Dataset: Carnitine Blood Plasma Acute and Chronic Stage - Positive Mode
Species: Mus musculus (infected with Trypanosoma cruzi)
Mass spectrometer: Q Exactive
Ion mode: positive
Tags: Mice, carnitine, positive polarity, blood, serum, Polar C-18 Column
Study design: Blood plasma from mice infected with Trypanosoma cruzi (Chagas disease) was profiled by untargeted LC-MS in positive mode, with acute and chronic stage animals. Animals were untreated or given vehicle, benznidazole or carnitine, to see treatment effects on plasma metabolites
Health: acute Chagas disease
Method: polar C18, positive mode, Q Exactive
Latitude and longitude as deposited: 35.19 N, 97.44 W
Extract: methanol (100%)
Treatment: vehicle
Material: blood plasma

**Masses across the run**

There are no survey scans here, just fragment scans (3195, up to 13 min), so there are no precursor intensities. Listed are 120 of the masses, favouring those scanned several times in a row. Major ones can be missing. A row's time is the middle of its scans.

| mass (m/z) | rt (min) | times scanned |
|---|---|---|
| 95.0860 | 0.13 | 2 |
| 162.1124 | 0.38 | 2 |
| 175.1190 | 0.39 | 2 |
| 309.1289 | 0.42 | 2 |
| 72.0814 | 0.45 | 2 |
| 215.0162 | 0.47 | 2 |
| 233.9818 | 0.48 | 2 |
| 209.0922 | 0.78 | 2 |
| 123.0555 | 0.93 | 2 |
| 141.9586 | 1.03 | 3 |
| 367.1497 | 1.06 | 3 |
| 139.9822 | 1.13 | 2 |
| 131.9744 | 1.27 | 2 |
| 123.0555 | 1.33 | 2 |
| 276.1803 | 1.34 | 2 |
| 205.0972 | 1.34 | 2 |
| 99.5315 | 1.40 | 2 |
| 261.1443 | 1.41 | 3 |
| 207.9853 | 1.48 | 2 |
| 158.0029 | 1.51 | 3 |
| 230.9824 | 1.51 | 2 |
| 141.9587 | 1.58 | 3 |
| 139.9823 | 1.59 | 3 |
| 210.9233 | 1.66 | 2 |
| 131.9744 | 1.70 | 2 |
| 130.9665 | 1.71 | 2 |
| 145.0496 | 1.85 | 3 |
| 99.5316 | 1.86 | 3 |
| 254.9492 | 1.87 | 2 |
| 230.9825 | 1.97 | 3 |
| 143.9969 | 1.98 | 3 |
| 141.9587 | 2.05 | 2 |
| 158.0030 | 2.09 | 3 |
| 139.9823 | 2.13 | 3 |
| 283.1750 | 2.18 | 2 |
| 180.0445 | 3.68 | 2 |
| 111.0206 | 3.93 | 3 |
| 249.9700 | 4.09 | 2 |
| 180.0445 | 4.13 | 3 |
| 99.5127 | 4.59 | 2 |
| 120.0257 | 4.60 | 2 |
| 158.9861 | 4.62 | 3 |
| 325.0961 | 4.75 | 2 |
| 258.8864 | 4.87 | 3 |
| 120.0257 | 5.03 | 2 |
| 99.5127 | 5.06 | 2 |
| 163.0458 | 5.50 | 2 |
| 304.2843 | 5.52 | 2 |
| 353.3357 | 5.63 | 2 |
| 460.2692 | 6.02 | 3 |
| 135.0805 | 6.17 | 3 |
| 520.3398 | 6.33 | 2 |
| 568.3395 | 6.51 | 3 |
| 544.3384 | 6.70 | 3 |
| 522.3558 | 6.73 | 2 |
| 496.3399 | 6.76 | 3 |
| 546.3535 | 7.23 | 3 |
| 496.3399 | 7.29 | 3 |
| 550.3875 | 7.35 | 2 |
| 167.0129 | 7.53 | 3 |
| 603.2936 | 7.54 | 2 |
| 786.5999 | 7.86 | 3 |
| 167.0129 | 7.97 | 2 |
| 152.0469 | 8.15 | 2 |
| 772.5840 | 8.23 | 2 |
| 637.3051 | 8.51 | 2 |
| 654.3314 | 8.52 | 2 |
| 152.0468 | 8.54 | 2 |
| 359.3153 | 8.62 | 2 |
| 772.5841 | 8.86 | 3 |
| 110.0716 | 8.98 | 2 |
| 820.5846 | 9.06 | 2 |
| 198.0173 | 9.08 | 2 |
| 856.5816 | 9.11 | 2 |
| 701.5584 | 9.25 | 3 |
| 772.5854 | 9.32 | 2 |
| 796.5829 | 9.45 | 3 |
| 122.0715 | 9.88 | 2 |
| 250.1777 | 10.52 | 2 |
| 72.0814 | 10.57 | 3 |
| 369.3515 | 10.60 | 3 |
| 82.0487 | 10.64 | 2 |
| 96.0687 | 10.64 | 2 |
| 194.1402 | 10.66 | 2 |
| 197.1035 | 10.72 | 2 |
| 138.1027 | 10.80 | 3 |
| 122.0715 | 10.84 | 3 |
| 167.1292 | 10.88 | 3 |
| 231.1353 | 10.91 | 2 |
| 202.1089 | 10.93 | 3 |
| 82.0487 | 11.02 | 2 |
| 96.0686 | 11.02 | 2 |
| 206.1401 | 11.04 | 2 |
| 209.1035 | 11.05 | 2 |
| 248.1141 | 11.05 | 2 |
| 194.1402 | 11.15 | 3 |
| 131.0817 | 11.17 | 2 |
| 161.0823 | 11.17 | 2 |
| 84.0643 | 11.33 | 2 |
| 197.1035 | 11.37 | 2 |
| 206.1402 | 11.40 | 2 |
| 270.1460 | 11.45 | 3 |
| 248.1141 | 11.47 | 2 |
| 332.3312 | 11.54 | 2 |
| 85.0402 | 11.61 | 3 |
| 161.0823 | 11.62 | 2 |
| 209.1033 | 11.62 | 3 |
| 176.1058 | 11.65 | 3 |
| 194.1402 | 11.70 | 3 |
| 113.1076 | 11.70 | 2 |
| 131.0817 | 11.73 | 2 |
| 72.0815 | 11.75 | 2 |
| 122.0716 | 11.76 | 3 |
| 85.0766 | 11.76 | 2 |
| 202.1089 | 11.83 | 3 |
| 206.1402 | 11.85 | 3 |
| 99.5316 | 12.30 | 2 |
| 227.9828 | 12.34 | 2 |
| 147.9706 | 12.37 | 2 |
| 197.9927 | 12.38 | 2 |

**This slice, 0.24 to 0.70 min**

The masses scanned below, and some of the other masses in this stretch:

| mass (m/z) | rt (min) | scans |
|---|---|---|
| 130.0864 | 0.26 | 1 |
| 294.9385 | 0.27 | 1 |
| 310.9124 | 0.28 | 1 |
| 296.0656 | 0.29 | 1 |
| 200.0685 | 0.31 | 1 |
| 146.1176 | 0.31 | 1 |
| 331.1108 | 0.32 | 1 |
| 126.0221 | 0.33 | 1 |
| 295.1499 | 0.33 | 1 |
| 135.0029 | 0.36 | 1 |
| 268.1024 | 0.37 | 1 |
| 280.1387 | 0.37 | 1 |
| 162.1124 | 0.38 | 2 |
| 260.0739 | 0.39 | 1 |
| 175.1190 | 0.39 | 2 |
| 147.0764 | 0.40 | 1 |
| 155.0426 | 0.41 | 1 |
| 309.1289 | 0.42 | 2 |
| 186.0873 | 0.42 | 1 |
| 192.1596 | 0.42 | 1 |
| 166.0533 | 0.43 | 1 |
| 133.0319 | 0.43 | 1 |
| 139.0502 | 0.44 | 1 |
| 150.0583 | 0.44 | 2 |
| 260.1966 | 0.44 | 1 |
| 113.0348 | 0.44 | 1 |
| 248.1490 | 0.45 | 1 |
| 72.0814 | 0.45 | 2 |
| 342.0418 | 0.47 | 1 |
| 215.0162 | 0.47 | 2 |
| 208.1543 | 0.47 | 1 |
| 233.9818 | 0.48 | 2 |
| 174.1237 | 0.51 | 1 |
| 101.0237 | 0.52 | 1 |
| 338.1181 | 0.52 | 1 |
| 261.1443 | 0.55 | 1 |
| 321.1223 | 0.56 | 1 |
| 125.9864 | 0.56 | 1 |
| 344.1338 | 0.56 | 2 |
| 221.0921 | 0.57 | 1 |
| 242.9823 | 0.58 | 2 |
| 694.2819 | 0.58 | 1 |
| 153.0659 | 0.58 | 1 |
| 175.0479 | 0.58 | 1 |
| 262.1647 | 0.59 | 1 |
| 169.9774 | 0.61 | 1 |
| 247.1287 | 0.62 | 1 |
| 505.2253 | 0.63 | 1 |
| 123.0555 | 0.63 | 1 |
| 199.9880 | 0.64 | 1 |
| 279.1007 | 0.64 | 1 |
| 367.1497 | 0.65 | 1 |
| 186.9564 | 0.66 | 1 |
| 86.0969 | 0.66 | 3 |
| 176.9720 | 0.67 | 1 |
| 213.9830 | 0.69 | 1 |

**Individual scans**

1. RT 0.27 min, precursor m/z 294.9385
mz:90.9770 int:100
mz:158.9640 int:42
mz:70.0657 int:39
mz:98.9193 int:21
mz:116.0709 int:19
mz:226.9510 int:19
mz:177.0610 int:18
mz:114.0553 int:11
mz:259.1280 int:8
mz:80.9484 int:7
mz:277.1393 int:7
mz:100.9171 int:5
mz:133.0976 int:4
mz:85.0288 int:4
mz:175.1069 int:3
Likely salt cluster ion.

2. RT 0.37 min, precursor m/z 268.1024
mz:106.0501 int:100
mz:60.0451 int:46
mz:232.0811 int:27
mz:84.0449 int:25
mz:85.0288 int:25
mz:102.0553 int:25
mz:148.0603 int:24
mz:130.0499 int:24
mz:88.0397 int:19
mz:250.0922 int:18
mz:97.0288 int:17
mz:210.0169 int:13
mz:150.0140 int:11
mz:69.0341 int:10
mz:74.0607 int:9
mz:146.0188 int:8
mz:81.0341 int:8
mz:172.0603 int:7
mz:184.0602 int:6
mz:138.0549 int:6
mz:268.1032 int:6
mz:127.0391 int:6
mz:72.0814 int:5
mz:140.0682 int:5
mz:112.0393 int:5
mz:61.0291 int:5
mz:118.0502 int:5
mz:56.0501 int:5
Composition C9H18NO8+; not identified further.
Peak assignments:
m/z 268.1032 C9H18NO8+ (precursor)
m/z 250.0922 C9H16NO7+ loss of H2O
m/z 232.0811 C9H14NO6+ loss of 2 H2O
m/z 184.0602 C8H10NO4+
m/z 172.0603 C7H10NO4+
m/z 148.0603 C5H10NO4+
m/z 138.0549 C7H8NO2+
m/z 130.0499 C5H8NO3+
m/z 127.0391 C6H7O3+
m/z 118.0502 C4H8NO3+
m/z 112.0393 C5H6NO2+
m/z 106.0501 C3H8NO3+
m/z 102.0553 C4H8NO2+
m/z 97.0288 C5H5O2+
m/z 88.0397 C3H6NO2+
m/z 85.0288 C4H5O2+
m/z 84.0449 C4H6NO+
m/z 81.0341 C5H5O+
m/z 74.0607 C3H8NO+
m/z 72.0814 C4H10N+
m/z 69.0341 C4H5O+
m/z 61.0291 C2H5O2+
m/z 60.0451 C2H6NO+
m/z 56.0501 C3H6N+

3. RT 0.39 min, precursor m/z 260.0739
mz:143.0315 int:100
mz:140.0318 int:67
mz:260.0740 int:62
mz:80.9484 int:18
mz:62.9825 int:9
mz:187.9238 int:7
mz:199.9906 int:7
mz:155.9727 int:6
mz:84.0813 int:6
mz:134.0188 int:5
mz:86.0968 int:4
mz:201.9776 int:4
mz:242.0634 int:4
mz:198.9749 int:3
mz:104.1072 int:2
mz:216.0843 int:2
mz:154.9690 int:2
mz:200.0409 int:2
C8H15NNaO7+; most likely C8H15NO7 as [M+Na]+. No structure assigned.
Peak assignments:
m/z 260.0740 C8H15NNaO7+ (precursor)
m/z 242.0634 C8H13NNaO6+ loss of H2O
m/z 143.0315 C4H8NaO4+
m/z 140.0318 C4H7NNaO3+
m/z 86.0968 C5H12N+
m/z 84.0813 C5H10N+
Possible structures for C8H15NO7 [M+Na]+ (probability):
O=CC(NCC(=O)O)C(O)C(O)C(O)CO (0.17)
NC1C(O)C(O)C(CO)OC1(O)CC(=O)O (0.04)
none of these (0.79)

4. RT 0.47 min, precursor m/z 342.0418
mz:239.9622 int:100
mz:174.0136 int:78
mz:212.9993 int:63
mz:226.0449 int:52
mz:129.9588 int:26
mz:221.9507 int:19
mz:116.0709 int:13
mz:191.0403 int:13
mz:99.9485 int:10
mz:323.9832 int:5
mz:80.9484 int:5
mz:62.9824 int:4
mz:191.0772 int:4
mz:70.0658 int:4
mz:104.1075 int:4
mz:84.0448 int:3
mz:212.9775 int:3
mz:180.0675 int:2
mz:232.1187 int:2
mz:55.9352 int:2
Mass differences fit C5H7NO3 to 212.9993. Small ions: 116.0709 C5H10NO2+.

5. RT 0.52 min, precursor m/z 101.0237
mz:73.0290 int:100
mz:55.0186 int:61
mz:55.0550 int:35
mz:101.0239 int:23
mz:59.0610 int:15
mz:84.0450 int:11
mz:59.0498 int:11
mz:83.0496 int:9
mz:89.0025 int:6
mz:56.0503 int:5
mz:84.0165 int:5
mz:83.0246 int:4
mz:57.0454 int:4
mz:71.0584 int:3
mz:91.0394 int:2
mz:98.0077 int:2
Composition C4H5O3+; not identified further.
Peak assignments:
m/z 101.0239 C4H5O3+ (precursor)
m/z 73.0290 C3H5O2+ loss of CO
m/z 55.0186 C3H3O+ loss of CH2O2

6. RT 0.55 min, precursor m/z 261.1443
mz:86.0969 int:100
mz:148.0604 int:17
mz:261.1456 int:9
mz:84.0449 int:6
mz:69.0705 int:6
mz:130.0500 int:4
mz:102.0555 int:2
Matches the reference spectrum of Leu-Glu. Formula C11H20N2O5, ion [M+H]+, structure CC(C)CC(N)C(=O)NC(CCC(=O)O)C(=O)O. Could also be Isoleucylglutamate (CCC(C)C(N)C(=O)NC(CCC(=O)O)C(=O)O). (Organic acids and derivatives / Carboxylic acids and derivatives).
Peak assignments:
m/z 261.1456 C11H21N2O5+ (precursor)
m/z 148.0604 C5H10NO4+
m/z 130.0500 C5H8NO3+
m/z 102.0555 C4H8NO2+
m/z 86.0969 C5H12N+
m/z 84.0449 C4H6NO+
m/z 69.0705 C5H9+

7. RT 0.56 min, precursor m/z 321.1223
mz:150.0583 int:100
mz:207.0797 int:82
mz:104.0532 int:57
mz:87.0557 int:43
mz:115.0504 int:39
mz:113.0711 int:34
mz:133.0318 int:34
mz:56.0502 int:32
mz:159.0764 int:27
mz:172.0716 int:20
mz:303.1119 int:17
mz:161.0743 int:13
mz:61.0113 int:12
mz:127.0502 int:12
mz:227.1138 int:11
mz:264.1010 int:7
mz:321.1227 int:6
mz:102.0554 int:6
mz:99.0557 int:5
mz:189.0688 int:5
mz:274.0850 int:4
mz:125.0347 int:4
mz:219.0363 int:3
C11H21N4O5S+; most likely C11H20N4O5S as [M+H]+. No structure assigned.
Peak assignments:
m/z 321.1227 C11H21N4O5S+ (precursor)
m/z 303.1119 C11H19N4O4S+ loss of H2O
m/z 264.1010 C9H18N3O4S+ loss of C2H3NO
m/z 227.1138 C9H15N4O3+ loss of C2H6O2S
m/z 207.0797 C7H15N2O3S+
m/z 172.0716 C6H10N3O3+
m/z 161.0743 C6H13N2OS+
m/z 159.0764 C6H11N2O3+
m/z 150.0583 C5H12NO2S+
m/z 133.0318 C5H9O2S+
m/z 127.0502 C5H7N2O2+
m/z 125.0347 C5H5N2O2+
m/z 115.0504 C4H7N2O2+
m/z 113.0711 C5H9N2O+
m/z 104.0532 C4H10NS+
m/z 102.0554 C4H8NO2+
m/z 99.0557 C4H7N2O+
m/z 87.0557 C3H7N2O+
m/z 61.0113 C2H5S+
m/z 56.0502 C3H6N+
Possible structures for C11H20N4O5S [M+H]+ (probability):
CSCCC(NC(=O)CNC(=O)CNC(=O)CN)C(=O)O (in silico) (0.23)
none of these (0.77)

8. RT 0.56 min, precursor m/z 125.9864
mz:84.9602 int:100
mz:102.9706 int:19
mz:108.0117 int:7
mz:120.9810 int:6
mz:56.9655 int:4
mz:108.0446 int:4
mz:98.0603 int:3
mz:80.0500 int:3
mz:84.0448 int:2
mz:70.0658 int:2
Likely calcium adduct ion: CaC3H4NO2+.

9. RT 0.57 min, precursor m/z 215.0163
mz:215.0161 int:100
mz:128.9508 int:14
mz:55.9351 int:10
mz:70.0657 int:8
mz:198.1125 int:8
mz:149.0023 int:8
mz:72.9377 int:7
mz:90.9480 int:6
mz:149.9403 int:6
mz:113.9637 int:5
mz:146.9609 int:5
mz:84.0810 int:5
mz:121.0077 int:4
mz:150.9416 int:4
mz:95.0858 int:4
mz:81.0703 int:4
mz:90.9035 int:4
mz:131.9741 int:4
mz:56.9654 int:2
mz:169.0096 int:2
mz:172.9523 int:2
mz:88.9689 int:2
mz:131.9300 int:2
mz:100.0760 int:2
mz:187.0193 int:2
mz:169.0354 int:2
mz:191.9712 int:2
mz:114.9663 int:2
No annotation.

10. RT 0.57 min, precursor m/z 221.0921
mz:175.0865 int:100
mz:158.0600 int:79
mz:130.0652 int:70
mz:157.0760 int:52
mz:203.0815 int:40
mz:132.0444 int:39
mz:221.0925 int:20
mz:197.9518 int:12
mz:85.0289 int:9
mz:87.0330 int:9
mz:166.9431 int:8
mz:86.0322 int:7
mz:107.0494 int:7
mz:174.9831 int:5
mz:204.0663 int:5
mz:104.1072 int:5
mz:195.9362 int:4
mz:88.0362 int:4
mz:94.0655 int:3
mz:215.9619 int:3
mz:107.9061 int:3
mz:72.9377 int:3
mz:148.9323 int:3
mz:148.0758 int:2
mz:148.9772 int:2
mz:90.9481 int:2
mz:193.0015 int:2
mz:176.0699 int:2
[M+H]+ of C11H12N2O3; best candidate, uncertain: Oxindolylalanine, NC(CC1C(=O)Nc2ccccc21)C(=O)O.
Peak assignments:
m/z 221.0925 C11H13N2O3+ (precursor)
m/z 204.0663 C11H10NO3+ loss of NH3
m/z 203.0815 C11H11N2O2+ loss of H2O
m/z 175.0865 C10H11N2O+ loss of CH2O2
m/z 158.0600 C10H8NO+ loss of CH5NO2
m/z 157.0760 C10H9N2+ loss of CH2O2 + H2O
m/z 132.0444 C8H6NO+ loss of C3H7NO2
m/z 130.0652 C9H8N+ loss of C2H5NO3
m/z 107.0494 C7H7O+
m/z 85.0289 C4H5O2+
Possible structures for C11H12N2O3 [M+H]+ (probability):
Oxindolylalanine, NC(CC1C(=O)Nc2ccccc21)C(=O)O (0.61)
O=C(O)C1CC2c3ccccc3NOC2N1 (0.04)
2-(3-amino-2-oxo-3,4-dihydro-1H-quinolin-4-yl)acetic acid, NC1C(=O)Nc2ccccc2C1CC(=O)O (0.04)
O=C(O)C1CC2(O)c3ccccc3NC2N1 (0.03)
none of these (0.28)

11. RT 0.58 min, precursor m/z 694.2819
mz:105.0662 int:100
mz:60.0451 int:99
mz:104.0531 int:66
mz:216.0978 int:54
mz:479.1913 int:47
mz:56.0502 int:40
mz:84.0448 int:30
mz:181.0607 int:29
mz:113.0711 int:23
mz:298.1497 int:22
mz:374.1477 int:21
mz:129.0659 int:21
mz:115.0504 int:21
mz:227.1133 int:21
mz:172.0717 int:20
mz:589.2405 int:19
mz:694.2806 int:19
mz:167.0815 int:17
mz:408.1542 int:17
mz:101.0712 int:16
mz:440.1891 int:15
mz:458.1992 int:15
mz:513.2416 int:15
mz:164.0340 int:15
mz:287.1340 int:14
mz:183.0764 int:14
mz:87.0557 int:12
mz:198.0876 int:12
Small ions: 172.0717 C6H10N3O3+, 129.0659 C5H9N2O2+, 115.0504 C4H7N2O2+, 113.0711 C5H9N2O+, 105.0662 C3H9N2O2+, 101.0712 C4H9N2O+, 87.0557 C3H7N2O+, 84.0448 C4H6NO+, 60.0451 C2H6NO+, 56.0502 C3H6N+. Often a marker: 84.0448 (glutamate or glutamine fragment); isomers are possible.

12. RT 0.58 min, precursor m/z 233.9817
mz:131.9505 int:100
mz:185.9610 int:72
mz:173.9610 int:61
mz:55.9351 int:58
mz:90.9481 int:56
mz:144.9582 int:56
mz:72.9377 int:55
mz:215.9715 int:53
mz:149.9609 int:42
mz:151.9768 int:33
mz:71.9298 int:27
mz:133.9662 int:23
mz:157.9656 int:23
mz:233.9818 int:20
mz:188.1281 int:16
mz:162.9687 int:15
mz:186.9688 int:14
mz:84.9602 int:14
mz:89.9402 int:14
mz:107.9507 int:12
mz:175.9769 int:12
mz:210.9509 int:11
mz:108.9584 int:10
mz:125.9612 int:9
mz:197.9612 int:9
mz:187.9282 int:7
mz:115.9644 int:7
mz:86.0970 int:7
Likely inorganic or metal-containing ion.

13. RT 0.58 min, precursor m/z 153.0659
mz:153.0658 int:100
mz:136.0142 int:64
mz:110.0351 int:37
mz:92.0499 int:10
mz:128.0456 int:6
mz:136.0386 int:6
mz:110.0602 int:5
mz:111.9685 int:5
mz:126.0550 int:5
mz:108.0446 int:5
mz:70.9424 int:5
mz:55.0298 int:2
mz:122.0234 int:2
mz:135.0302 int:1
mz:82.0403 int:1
Composition C7H9N2O2+; not identified further.

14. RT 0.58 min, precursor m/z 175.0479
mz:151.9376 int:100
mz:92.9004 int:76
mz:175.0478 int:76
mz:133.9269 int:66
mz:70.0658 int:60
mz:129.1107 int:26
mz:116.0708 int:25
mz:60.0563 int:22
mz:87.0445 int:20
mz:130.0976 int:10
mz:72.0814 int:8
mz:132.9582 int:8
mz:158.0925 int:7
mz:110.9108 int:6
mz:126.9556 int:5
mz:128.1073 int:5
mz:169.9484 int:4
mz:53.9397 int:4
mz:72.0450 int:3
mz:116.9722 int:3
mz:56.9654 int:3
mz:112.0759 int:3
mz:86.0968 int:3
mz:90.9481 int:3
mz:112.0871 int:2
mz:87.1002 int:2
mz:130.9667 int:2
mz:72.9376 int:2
Composition C7H8N2NaO2+; not identified further. This ion alone may not settle the call. Much of the strong signal is not assigned to this ion.

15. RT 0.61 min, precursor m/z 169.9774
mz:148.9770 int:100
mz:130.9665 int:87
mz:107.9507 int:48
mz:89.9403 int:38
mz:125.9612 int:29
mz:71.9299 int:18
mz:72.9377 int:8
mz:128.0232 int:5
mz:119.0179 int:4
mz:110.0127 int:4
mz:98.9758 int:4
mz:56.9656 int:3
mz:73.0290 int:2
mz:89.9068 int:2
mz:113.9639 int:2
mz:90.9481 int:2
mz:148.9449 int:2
Likely inorganic or metal-containing ion.

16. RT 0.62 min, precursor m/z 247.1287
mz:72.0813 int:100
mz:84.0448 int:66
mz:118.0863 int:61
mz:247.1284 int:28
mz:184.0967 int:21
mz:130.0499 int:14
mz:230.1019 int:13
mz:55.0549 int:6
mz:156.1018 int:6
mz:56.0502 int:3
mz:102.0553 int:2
Likely gamma-glutamylvaline, CC(C)C(NC(=O)CCC(N)C(=O)O)C(=O)O (C10H18N2O5, [M+H]+). Likely class: Carboxylic acids and derivatives.
Peak assignments:
m/z 247.1284 C10H19N2O5+ (precursor)
m/z 230.1019 C10H16NO5+ loss of NH3
m/z 184.0967 C9H14NO3+ loss of CH5NO2
m/z 156.1018 C8H14NO2+ loss of C2H5NO3
m/z 130.0499 C5H8NO3+ (*C(=O)CCC(N)C(=O)O)
m/z 118.0863 C5H12NO2+ (*NC(C(=O)O)C(C)C)
m/z 84.0448 C4H6NO+
m/z 72.0813 C4H10N+ valine immonium
m/z 55.0549 C4H7+
Possible structures for C10H18N2O5 [M+H]+ (probability):
gamma-glutamylvaline, CC(C)C(NC(=O)CCC(N)C(=O)O)C(=O)O (0.71)
2-amino-5-[[(1S)-1-carboxybutyl]amino]-5-oxopentanoic acid, CCCC(NC(=O)CCC(N)C(=O)O)C(=O)O (0.04)
none of these (0.25)

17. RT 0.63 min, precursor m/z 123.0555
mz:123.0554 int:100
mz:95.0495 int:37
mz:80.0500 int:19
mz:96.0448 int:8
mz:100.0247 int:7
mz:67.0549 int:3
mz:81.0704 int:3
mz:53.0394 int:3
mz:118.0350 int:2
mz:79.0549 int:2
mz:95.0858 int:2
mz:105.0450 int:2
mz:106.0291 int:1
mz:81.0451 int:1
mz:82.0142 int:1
Composition C6H7N2O+; not identified further.

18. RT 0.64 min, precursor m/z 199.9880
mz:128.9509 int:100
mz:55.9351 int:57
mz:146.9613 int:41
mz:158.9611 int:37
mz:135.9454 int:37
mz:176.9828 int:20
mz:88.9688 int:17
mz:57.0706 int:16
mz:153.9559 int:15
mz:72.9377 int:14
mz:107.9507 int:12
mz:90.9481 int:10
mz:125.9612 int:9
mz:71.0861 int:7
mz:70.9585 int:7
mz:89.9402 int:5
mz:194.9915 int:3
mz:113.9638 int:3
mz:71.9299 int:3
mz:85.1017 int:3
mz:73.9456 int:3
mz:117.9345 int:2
Likely inorganic or metal-containing ion.

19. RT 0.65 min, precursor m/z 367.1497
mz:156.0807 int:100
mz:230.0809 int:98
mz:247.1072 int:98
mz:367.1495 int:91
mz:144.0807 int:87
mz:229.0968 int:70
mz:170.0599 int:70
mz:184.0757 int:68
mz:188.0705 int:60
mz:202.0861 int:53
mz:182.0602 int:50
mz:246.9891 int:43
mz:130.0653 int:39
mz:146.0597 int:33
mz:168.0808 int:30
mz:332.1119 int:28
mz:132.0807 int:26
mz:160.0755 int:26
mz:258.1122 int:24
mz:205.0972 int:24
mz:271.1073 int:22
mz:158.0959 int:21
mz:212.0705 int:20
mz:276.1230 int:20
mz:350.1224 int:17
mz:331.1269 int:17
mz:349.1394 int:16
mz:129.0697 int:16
The ion at 184.0757 would be the monomer if this is a proton-bound dimer. Mass differences fit H2O to 349.1394, C6H10O5 to 205.0972. Small ions: 156.0807 C11H10N+, 144.0807 C10H10N+, 132.0807 C9H10N+, 130.0653 C9H8N+, 129.0697 C10H9+. Often a marker: 130.0653 (indole methylene); isomers are possible.

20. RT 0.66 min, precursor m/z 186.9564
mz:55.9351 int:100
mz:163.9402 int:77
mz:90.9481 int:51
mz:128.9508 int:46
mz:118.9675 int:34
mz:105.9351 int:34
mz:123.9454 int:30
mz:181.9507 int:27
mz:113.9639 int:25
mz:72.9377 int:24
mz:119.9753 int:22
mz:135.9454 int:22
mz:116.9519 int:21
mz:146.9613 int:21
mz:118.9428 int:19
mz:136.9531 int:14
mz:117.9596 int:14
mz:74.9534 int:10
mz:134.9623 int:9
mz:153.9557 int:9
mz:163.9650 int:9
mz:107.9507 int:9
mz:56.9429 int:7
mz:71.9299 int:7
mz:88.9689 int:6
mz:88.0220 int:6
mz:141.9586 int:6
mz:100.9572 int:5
Likely inorganic or metal-containing ion.

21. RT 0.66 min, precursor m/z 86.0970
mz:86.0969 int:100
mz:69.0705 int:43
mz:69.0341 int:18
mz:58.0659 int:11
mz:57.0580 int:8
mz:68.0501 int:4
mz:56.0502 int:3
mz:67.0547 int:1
C5H12N+; most likely C5H11N as [M+H]+. No structure assigned.
Peak assignments:
m/z 86.0969 C5H12N+ (precursor)
m/z 69.0705 C5H9+ loss of NH3
m/z 58.0659 C3H8N+ loss of C2H4
m/z 56.0502 C3H6N+ loss of C2H6
Possible structures for C5H11N [M+H]+ (probability):
pentan-2-imine, CCCC(C)=N (0.15)
Piperidine, C1CCNCC1 (0.10)
none of these (0.75)

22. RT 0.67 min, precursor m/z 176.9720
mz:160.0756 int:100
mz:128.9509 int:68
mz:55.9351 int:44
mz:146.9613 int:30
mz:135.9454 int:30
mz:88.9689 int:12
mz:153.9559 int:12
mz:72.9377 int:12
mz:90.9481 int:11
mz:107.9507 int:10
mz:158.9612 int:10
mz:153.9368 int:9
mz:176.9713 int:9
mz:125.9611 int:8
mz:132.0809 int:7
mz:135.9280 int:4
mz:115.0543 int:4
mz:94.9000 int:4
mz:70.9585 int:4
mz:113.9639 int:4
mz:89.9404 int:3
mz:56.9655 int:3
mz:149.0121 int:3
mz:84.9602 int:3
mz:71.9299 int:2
Likely iron adduct ion: FeC3H7NO4+.

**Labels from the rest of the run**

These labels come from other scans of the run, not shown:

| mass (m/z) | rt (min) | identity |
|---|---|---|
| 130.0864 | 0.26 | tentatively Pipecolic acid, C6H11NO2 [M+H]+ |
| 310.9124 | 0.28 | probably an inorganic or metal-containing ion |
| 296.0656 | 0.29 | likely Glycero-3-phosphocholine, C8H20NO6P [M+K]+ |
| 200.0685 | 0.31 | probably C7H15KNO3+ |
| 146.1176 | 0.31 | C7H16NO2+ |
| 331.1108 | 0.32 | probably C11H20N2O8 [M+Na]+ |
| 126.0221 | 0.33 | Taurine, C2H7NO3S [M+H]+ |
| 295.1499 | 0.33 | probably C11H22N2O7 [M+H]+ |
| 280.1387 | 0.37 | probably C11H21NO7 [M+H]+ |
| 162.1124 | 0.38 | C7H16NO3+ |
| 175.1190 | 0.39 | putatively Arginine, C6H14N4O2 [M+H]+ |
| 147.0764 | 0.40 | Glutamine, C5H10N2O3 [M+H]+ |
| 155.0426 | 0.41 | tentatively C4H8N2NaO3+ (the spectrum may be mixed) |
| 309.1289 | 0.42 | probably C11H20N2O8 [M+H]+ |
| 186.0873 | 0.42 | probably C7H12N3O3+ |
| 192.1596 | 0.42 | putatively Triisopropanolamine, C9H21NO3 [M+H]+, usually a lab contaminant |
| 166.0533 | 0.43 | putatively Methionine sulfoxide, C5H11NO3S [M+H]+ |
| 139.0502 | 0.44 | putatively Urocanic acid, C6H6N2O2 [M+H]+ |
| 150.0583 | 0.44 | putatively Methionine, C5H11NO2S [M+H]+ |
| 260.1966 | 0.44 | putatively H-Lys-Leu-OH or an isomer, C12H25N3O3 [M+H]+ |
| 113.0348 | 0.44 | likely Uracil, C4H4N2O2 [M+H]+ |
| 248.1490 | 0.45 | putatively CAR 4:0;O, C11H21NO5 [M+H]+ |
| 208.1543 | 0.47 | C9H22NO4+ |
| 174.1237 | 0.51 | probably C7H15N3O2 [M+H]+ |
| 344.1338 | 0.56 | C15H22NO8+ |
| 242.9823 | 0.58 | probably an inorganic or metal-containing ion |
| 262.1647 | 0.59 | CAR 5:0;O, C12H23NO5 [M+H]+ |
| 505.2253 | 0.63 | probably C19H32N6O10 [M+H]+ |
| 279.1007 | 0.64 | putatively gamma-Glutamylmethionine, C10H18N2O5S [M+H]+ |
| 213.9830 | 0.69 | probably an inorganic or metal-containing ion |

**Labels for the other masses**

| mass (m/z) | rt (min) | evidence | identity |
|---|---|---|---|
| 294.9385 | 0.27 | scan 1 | probably a salt cluster ion |
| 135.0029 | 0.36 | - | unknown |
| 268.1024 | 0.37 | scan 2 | C9H18NO8+ |
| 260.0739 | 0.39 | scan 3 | probably C8H15NO7 [M+Na]+ |
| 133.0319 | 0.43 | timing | probably [M+H-NH3]+ of the molecule that gives 150.0583 (putatively Methionine) |
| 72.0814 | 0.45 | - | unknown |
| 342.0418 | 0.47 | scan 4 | unknown |
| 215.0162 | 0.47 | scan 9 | unknown |
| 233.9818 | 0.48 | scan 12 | probably an inorganic or metal-containing ion |
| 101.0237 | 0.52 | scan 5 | C4H5O3+ |
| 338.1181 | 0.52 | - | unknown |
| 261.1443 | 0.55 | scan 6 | putatively Leu-Glu or an isomer, C11H20N2O5 [M+H]+ |
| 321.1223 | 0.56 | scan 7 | probably C11H20N4O5S [M+H]+ |
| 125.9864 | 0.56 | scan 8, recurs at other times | probably a calcium adduct ion (perhaps background, or a peak's tail) |
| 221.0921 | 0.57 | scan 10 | tentatively Oxindolylalanine, C11H12N2O3 [M+H]+ |
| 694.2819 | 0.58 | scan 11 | unknown |
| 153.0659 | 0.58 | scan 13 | probably C7H9N2O2+ |
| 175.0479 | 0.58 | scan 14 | probably C7H8N2NaO2+ (the spectrum may be mixed) |
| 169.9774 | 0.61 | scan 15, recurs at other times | probably an inorganic or metal-containing ion (perhaps background, or a peak's tail) |
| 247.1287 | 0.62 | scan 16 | likely gamma-glutamylvaline, C10H18N2O5 [M+H]+ |
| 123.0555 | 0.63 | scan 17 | probably C6H7N2O+ |
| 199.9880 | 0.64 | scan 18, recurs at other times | probably an inorganic or metal-containing ion (perhaps background, or a peak's tail) |
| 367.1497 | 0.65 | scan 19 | unknown |
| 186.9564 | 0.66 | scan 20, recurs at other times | probably an inorganic or metal-containing ion (perhaps background, or a peak's tail) |
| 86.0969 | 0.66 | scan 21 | probably C5H11N [M+H]+ |
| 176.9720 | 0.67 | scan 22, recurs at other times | probably an iron adduct ion (perhaps background, or a peak's tail) |

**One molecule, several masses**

- At 0.44 min, 2 masses probably come from one molecule, putatively Methionine (C5H11NO2S): 150.0583 [M+H]+ and 133.0319 [M+H-NH3]+.